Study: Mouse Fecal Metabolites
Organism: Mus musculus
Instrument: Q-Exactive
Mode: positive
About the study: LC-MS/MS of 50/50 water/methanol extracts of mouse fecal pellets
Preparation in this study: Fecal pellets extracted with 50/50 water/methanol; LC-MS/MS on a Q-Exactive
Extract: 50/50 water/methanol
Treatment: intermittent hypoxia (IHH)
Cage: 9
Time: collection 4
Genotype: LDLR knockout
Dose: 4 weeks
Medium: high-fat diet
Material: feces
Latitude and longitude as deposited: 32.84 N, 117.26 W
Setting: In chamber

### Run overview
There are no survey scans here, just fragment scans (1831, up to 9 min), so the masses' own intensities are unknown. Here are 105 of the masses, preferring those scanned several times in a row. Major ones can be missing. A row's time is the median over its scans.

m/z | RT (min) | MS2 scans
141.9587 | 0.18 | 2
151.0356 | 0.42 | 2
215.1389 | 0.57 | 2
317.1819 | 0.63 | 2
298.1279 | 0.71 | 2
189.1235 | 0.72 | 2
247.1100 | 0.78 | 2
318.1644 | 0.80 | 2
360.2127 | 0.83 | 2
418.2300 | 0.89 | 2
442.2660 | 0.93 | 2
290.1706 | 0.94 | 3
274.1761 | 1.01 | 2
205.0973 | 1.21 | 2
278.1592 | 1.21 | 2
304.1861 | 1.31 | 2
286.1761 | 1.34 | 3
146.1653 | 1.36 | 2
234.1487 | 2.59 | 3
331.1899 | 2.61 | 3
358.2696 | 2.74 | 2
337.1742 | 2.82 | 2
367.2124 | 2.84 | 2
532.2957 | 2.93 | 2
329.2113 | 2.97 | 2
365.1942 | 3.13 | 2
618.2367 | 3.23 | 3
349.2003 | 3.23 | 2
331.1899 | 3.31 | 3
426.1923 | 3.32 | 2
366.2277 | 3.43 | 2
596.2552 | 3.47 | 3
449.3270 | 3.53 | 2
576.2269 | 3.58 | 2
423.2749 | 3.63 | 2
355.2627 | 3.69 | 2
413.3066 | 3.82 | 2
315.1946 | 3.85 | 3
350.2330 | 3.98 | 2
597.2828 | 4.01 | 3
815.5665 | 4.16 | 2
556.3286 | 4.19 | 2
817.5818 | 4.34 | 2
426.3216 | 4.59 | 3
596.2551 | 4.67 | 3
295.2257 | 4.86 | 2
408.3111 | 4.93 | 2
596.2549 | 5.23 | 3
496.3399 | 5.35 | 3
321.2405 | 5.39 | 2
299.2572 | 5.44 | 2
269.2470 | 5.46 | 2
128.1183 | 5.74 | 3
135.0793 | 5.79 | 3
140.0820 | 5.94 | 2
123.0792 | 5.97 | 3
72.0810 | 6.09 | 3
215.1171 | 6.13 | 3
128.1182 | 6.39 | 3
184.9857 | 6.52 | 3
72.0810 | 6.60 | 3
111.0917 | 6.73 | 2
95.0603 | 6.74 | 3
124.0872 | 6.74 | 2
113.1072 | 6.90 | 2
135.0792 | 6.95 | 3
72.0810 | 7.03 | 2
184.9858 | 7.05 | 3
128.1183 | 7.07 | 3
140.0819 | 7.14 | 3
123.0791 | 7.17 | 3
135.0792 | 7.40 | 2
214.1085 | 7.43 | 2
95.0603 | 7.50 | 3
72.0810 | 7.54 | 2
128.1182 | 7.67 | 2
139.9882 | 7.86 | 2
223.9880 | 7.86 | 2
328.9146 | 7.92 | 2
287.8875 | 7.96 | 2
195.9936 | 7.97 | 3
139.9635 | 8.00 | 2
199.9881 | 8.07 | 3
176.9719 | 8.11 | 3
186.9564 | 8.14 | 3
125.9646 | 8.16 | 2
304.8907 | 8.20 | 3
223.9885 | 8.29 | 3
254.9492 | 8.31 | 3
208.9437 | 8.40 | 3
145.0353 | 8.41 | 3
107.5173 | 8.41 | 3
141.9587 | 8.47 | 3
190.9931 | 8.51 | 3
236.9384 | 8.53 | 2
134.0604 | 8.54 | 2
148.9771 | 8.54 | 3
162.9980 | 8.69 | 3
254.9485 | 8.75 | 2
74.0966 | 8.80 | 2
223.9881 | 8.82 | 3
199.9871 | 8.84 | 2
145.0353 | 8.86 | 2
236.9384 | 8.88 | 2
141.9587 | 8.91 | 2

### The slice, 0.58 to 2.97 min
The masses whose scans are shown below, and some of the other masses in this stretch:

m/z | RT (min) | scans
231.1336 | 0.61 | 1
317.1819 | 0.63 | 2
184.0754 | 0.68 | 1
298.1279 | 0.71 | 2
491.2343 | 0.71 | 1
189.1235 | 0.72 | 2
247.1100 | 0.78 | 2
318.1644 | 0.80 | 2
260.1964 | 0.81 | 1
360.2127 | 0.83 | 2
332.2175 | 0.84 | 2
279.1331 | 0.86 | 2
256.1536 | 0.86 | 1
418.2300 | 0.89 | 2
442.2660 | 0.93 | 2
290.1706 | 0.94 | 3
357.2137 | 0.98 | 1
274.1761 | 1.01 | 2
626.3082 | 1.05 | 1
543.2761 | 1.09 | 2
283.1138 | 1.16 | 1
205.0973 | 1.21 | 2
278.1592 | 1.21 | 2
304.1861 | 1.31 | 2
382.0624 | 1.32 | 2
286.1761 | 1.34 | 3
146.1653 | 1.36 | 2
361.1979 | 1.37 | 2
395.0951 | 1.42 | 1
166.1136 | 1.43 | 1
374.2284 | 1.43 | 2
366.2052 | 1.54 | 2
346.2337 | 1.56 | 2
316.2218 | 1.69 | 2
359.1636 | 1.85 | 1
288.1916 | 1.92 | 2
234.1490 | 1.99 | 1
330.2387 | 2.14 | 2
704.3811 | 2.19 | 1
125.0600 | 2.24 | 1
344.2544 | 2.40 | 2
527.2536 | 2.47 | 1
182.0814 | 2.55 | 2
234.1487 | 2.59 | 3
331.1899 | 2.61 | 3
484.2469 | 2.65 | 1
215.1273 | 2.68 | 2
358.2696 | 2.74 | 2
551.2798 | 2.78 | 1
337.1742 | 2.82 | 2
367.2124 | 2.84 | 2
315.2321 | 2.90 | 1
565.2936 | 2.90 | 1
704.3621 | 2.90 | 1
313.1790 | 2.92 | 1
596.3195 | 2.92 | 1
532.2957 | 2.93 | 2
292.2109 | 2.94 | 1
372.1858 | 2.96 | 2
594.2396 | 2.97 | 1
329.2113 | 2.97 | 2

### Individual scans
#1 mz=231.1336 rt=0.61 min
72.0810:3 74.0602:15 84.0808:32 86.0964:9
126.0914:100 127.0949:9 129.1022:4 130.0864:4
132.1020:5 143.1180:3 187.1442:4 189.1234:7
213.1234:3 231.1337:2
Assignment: [M+H]+ of C10H18N2O4, probably N,N'-Diacetyl-lysine, CC(=O)NCCCCC(NC(C)=O)C(=O)O. Confidence 0.75.
Assigned peaks:
74.0602 C3H8NO+
84.0808 C5H10N+
86.0964 C5H12N+
126.0914 C7H12NO+
132.1020 C6H14NO2+ (loss of C4H5NO2)
187.1442 C9H19N2O2+ (loss of CO2)
189.1234 C8H17N2O3+ (loss of C2H2O)
231.1337 C10H19N2O4+ precursor
Possible structures for C10H18N2O4 [M+H]+ (probability):
75% N,N'-Diacetyl-lysine, CC(=O)NCCCCC(NC(C)=O)C(=O)O
25% something else

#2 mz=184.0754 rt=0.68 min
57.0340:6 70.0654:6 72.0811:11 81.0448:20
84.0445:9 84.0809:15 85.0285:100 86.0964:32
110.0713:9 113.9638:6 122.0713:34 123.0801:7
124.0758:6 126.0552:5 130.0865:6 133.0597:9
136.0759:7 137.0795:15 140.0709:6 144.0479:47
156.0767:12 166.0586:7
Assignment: Fragments with one fitting formula: 86.0964 C5H12N+, 72.0811 C4H10N+, 70.0654 C4H8N+, 57.0340 C3H5O+.

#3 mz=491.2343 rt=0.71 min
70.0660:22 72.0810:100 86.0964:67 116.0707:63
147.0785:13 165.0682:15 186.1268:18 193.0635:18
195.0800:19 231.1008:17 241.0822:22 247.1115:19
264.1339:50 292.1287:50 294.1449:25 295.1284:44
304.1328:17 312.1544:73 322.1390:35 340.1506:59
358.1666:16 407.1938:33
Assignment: Tentative composition C20H35N4O10+. Confidence 0.59.
Assigned peaks:
70.0660 C4H8N+
72.0810 C4H10N+
86.0964 C5H12N+
116.0707 C5H10NO2+
147.0785 C8H9N3+•
186.1268 C13H16N+
195.0800 C14H11O+
231.1008 C14H15O3+
241.0822 C10H13N2O5+
247.1115 C18H15O+
264.1339 C13H18N3O3+
294.1449 C14H20N3O4+
295.1284 C14H19N2O5+
304.1328 C17H20O5+•
312.1544 C14H22N3O5+
340.1506 C15H22N3O6+
Possible structures for C20H34N4O10 [M+H]+ (probability):
15% CC(C)C(NC(=O)C(CC(N)=O)NCC(=O)C(O)C(O)C(O)CO)C(=O)N1CCCC1C(=O)O (in silico)
85% something else

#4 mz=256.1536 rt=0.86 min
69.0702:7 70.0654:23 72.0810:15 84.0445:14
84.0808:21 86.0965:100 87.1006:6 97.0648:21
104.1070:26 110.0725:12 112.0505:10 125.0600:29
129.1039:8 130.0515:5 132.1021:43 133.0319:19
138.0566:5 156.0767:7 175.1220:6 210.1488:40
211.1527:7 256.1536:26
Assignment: Tentative composition C13H22NO4+. Confidence 0.54.
Assigned peaks:
69.0702 C5H9+
70.0654 C4H8N+
72.0810 C4H10N+
84.0445 C4H6NO+
84.0808 C5H10N+
86.0965 C5H12N+
97.0648 C6H9O+
104.1070 C5H14NO+
125.0600 C7H9O2+
132.1021 C6H14NO2+
210.1488 C12H20NO2+ (loss of CH2O2)
256.1536 C13H22NO4+ precursor

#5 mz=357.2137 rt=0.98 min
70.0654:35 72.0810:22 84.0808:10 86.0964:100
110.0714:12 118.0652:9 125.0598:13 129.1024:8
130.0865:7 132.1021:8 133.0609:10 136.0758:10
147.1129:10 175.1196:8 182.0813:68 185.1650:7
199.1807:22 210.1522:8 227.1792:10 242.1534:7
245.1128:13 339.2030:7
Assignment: Likely formula C16H28N4O5 ([M+H]+, ion C16H29N4O5+). A better scan would help confirm this. Confidence 0.91.
Assigned peaks:
70.0654 C4H8N+
72.0810 C4H10N+
84.0808 C5H10N+
86.0964 C5H12N+
110.0714 C5H8N3+
118.0652 C8H8N+
125.0598 C7H9O2+
129.1024 C6H13N2O+
130.0865 C6H12NO2+
132.1021 C6H14NO2+
133.0609 C4H9N2O3+
136.0758 C8H10NO+
147.1129 C6H15N2O2+
175.1196 C6H15N4O2+
182.0813 C9H12NO3+
185.1650 C10H21N2O+
199.1807 C11H23N2O+
245.1128 C10H17N2O5+
339.2030 C16H27N4O4+ (loss of H2O)

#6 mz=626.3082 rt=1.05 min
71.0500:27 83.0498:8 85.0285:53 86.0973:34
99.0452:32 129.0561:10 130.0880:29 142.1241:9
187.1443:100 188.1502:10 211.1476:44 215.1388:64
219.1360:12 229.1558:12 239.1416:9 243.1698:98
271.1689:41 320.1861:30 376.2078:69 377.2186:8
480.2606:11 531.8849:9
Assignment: Fragments with one fitting formula: 99.0452 C5H7O2+, 86.0973 C5H12N+, 85.0285 C4H5O2+, 83.0498 C5H7O+, 71.0500 C4H7O+. Possible markers: 86.0973 (leucine or isoleucine immonium).

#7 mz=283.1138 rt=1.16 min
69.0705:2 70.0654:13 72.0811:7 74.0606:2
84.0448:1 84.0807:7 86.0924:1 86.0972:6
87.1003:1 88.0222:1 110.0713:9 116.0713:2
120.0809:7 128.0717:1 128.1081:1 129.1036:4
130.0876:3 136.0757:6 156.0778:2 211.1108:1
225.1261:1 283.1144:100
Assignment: Fragments with one fitting formula: 128.1081 C7H14NO+, 128.0717 C6H10NO2+, 116.0713 C5H10NO2+, 86.0972 C5H12N+, 84.0448 C4H6NO+, 74.0606 C3H8NO+, 72.0811 C4H10N+, 70.0654 C4H8N+, 69.0705 C5H9+. Possible markers: 86.0972 (leucine or isoleucine immonium), 70.0654 (proline immonium).

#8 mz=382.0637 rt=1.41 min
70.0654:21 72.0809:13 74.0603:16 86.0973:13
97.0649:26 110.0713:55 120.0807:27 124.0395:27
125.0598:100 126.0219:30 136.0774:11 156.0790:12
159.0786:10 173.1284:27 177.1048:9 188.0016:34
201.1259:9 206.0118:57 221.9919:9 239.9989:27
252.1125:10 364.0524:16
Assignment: Mass differences fit H2O to 364.0524. Ranked ion formulas (unconfirmed): C11H17N3O10P+ 0.58. The first would be C11H16N3O10P as [M+H]+. Under C11H17N3O10P+: fragment formulas: 364.0524 C11H15N3O9P+, 221.9919 C4H5N3O6P+, 173.1284 C8H17N2O2+, 125.0598 C7H9O2+, 124.0395 C6H6NO2+, 120.0807 C8H10N+, 110.0713 C5H8N3+, 97.0649 C6H9O+, 86.0973 C5H12N+, 74.0603 C3H8NO+, 72.0809 C4H10N+, 70.0654 C4H8N+.

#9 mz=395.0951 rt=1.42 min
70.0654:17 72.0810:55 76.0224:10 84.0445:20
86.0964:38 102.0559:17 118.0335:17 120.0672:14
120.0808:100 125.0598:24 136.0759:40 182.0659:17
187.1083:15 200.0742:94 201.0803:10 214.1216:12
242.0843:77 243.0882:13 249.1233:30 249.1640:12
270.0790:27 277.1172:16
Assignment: Fragments with one fitting formula: 120.0808 C8H10N+, 102.0559 C4H8NO2+, 86.0964 C5H12N+, 84.0445 C4H6NO+, 72.0810 C4H10N+, 70.0654 C4H8N+. Possible markers: 120.0808 (phenylalanine immonium), 84.0445 (glutamate or glutamine fragment), 70.0654 (proline immonium).

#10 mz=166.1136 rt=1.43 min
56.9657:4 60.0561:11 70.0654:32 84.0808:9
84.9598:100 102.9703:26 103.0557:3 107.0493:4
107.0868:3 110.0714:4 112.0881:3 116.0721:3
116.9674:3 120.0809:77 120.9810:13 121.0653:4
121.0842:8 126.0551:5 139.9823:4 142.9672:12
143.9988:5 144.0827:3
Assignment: No confident match or formula.

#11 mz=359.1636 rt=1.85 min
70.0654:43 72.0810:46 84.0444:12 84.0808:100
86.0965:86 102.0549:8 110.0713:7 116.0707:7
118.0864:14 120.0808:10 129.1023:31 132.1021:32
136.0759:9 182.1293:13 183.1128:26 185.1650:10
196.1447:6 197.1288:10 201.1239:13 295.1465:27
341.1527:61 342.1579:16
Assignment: Likely formula C16H26N2O5S ([M+H]+, ion C16H27N2O5S+). Confidence 0.75.
Assigned peaks:
70.0654 C4H8N+
72.0810 C4H10N+
84.0444 C4H6NO+
84.0808 C5H10N+
86.0965 C5H12N+
102.0549 C4H8NO2+
116.0707 C5H10NO2+
118.0864 C5H12NO2+
120.0808 C8H10N+
129.1023 C6H13N2O+
132.1021 C6H14NO2+
136.0759 C8H10NO+
183.1128 C9H15N2O2+
185.1650 C10H21N2O+
197.1288 C10H17N2O2+
201.1239 C9H17N2O3+
295.1465 C15H23N2O2S+ (loss of CH2O2 + H2O)
341.1527 C16H25N2O4S+ (loss of H2O)

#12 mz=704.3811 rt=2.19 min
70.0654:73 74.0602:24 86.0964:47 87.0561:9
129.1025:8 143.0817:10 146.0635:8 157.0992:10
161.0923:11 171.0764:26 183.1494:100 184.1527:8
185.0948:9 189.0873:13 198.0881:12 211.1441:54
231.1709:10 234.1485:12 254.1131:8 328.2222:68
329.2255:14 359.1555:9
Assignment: Tentative composition C30H54N7O12+. Confidence 0.68.
Assigned peaks:
70.0654 C4H8N+
74.0602 C3H8NO+
86.0964 C5H12N+
87.0561 C3H7N2O+
129.1025 C6H13N2O+
143.0817 C6H11N2O2+
161.0923 C6H13N2O3+
171.0764 C7H11N2O3+
183.1494 C10H19N2O+
198.0881 C8H12N3O3+
211.1441 C11H19N2O2+
231.1709 C11H23N2O3+
234.1485 C14H20NO2+
254.1131 C11H16N3O4+

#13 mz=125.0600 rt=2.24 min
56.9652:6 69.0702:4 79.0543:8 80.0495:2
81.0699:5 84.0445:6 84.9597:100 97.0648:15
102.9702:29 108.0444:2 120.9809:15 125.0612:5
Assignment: Tentative composition C7H9O2+. Possibly formed in the source. Some main peaks are unassigned, so the spectrum may be mixed.

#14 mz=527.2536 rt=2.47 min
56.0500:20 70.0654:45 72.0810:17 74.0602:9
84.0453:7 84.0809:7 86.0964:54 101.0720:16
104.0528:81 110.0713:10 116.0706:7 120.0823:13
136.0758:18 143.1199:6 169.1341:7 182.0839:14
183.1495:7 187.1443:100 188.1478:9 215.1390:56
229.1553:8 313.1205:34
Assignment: Fragments with one fitting formula: 116.0706 C5H10NO2+, 101.0720 C4H9N2O+, 86.0964 C5H12N+, 84.0809 C5H10N+, 84.0453 C4H6NO+, 74.0602 C3H8NO+, 72.0810 C4H10N+, 70.0654 C4H8N+, 56.0500 C3H6N+. Possible markers: 86.0964 (leucine or isoleucine immonium), 70.0654 (proline immonium).

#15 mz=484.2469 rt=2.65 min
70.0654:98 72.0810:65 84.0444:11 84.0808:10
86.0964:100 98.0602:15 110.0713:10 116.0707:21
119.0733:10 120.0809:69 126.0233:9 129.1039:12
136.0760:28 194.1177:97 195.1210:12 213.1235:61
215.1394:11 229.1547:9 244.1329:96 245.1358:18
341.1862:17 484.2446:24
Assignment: Fragments with one fitting formula: 120.0809 C8H10N+, 116.0707 C5H10NO2+, 86.0964 C5H12N+, 84.0808 C5H10N+, 84.0444 C4H6NO+, 72.0810 C4H10N+, 70.0654 C4H8N+. Possible markers: 120.0809 (phenylalanine immonium), 86.0964 (leucine or isoleucine immonium), 70.0654 (proline immonium).

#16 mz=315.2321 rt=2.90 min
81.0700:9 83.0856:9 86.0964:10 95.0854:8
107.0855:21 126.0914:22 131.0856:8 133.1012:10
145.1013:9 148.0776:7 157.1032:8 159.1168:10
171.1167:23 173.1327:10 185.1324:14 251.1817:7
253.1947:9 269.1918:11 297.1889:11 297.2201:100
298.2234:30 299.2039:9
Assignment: Mass differences fit C2H6O to 269.1918. Fragments with one fitting formula: 173.1327 C13H17+, 171.1167 C13H15+, 159.1168 C12H15+, 145.1013 C11H13+, 133.1012 C10H13+, 131.0856 C10H11+, 107.0855 C8H11+, 95.0854 C7H11+, 86.0964 C5H12N+, 83.0856 C6H11+, 81.0700 C6H9+.

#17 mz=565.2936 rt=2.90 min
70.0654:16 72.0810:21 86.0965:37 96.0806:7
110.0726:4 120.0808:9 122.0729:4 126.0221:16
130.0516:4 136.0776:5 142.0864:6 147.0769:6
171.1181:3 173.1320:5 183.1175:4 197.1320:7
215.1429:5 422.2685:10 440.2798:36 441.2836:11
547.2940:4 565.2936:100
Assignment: Fragments with one fitting formula: 171.1181 C13H15+, 120.0808 C8H10N+, 96.0806 C6H10N+, 86.0965 C5H12N+, 72.0810 C4H10N+, 70.0654 C4H8N+. Possible markers: 120.0808 (phenylalanine immonium), 86.0965 (leucine or isoleucine immonium), 70.0654 (proline immonium).

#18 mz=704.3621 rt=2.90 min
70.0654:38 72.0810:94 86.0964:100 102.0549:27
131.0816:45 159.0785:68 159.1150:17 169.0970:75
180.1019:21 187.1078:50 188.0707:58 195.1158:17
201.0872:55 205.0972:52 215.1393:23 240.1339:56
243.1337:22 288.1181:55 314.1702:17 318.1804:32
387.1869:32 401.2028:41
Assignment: Likely formula C33H49N7O10 ([M+H]+, ion C33H50N7O10+). Confidence 0.80.
Assigned peaks:
70.0654 C4H8N+
72.0810 C4H10N+
86.0964 C5H12N+
102.0549 C4H8NO2+
131.0816 C5H11N2O2+
159.0785 C9H9N3+•
169.0970 C8H13N2O2+
180.1019 C10H14NO2+
187.1078 C8H15N2O3+
188.0707 C11H10NO2+
195.1158 C15H15+
205.0972 C11H13N2O2+
215.1393 C10H19N2O3+
240.1339 C11H18N3O3+
288.1181 C11H18N3O6+
314.1702 C14H24N3O5+
318.1804 C17H24N3O3+
401.2028 C17H29N4O7+

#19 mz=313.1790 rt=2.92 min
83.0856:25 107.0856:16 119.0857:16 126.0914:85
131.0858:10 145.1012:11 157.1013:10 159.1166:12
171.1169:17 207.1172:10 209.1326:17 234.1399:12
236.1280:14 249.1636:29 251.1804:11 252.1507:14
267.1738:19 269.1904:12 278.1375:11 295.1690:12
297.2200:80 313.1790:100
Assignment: Tentative composition C20H25O3+. Confidence 0.61.
Assigned peaks:
83.0856 C6H11+
107.0856 C8H11+
119.0857 C9H11+
131.0858 C10H11+
145.1012 C11H13+
157.1013 C12H13+
159.1166 C12H15+
171.1169 C13H15+
207.1172 C16H15+
209.1326 C16H17+
234.1399 C18H18+•
249.1636 C19H21+ (loss of CH2O2 + H2O)
251.1804 C19H23+ (loss of CH2O3)
252.1507 C18H20O+•
267.1738 C19H23O+ (loss of CH2O2)
269.1904 C19H25O+ (loss of CO2)
295.1690 C20H23O2+ (loss of H2O)
313.1790 C20H25O3+ precursor

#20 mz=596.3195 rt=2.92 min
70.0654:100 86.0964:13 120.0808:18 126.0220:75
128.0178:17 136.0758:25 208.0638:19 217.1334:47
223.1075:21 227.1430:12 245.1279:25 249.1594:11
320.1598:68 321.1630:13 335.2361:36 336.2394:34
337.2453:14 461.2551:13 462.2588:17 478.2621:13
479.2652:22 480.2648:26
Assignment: Fragments with one fitting formula: 120.0808 C8H10N+, 86.0964 C5H12N+, 70.0654 C4H8N+. Possible markers: 120.0808 (phenylalanine immonium), 70.0654 (proline immonium).

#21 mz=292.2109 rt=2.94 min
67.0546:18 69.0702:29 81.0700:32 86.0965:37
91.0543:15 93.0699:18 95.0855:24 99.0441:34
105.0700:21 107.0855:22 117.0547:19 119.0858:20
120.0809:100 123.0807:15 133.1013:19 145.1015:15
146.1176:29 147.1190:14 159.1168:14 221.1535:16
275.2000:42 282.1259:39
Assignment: Tentative composition C14H30NO5+. This ion alone may not settle the call. Confidence 0.81.
Assigned peaks:
67.0546 C5H7+
69.0702 C5H9+
81.0700 C6H9+
86.0965 C5H12N+
91.0543 C7H7+
93.0699 C7H9+
95.0855 C7H11+
99.0441 C5H7O2+
105.0700 C8H9+
107.0855 C8H11+
117.0547 C5H9O3+
119.0858 C9H11+
120.0809 C8H10N+
123.0807 C8H11O+
133.1013 C10H13+
145.1015 C11H13+
146.1176 C7H16NO2+
159.1168 C12H15+
221.1535 C14H21O2+

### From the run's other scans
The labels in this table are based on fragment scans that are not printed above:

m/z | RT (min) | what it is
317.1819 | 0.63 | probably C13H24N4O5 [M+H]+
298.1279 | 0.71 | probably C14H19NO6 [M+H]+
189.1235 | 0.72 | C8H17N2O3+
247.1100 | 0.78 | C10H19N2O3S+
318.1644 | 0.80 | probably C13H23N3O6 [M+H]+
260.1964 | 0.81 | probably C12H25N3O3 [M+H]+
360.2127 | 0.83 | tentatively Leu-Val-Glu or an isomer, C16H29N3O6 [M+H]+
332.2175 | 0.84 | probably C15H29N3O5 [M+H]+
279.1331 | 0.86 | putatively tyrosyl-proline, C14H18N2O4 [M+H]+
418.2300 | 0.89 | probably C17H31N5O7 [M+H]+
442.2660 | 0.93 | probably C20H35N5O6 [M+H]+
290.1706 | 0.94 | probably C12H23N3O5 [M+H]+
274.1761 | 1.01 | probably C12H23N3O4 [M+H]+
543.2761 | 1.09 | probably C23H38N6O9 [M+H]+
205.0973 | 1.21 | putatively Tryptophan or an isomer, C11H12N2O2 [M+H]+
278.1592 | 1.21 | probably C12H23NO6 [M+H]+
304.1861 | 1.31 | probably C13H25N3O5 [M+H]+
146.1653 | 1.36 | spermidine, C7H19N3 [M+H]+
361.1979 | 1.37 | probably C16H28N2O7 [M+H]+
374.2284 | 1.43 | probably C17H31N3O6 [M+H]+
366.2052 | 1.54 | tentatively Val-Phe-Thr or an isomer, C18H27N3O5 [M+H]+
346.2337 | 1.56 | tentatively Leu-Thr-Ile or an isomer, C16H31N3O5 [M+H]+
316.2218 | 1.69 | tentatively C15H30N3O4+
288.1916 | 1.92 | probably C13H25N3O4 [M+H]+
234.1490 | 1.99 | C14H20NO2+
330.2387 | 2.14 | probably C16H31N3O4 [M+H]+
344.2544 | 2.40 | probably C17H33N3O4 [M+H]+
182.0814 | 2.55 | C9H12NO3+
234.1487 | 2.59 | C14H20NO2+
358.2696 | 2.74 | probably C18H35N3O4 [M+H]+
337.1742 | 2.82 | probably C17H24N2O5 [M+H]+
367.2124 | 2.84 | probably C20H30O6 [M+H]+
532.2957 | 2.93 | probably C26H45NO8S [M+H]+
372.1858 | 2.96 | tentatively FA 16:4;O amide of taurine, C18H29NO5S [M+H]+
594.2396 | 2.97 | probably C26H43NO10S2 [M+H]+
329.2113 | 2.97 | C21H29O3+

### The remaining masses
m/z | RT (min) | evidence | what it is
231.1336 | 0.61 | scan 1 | likely N,N'-Diacetyl-lysine, C10H18N2O4 [M+H]+
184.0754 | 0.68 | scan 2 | unlabelled
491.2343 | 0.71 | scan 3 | tentatively C20H35N4O10+
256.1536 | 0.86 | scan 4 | tentatively C13H22NO4+
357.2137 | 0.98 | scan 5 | probably C16H28N4O5 [M+H]+
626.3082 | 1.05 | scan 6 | unlabelled
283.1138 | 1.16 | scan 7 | unlabelled
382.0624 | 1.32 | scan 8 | unlabelled
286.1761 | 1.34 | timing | probably [M+H-H2O]+ of the molecule that gives 304.1861 (C13H25N3O5)
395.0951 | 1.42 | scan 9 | unlabelled
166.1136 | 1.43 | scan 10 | unlabelled
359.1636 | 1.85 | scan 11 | probably C16H26N2O5S [M+H]+
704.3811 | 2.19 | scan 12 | tentatively C30H54N7O12+
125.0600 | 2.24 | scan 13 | tentatively C7H9O2+ (the spectrum may be mixed)
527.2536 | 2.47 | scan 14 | unlabelled
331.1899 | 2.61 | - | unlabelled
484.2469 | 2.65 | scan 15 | unlabelled
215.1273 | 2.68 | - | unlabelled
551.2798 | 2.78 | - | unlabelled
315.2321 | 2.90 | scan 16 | unlabelled
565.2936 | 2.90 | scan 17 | unlabelled
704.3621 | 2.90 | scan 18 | probably C33H49N7O10 [M+H]+
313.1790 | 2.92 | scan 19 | tentatively C20H25O3+
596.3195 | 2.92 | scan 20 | unlabelled
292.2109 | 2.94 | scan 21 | tentatively C14H30NO5+

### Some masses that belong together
- At 1.31 min, 2 masses probably come from one molecule, C13H25N3O5: 304.1861 [M+H]+ and 286.1761 [M+H-H2O]+.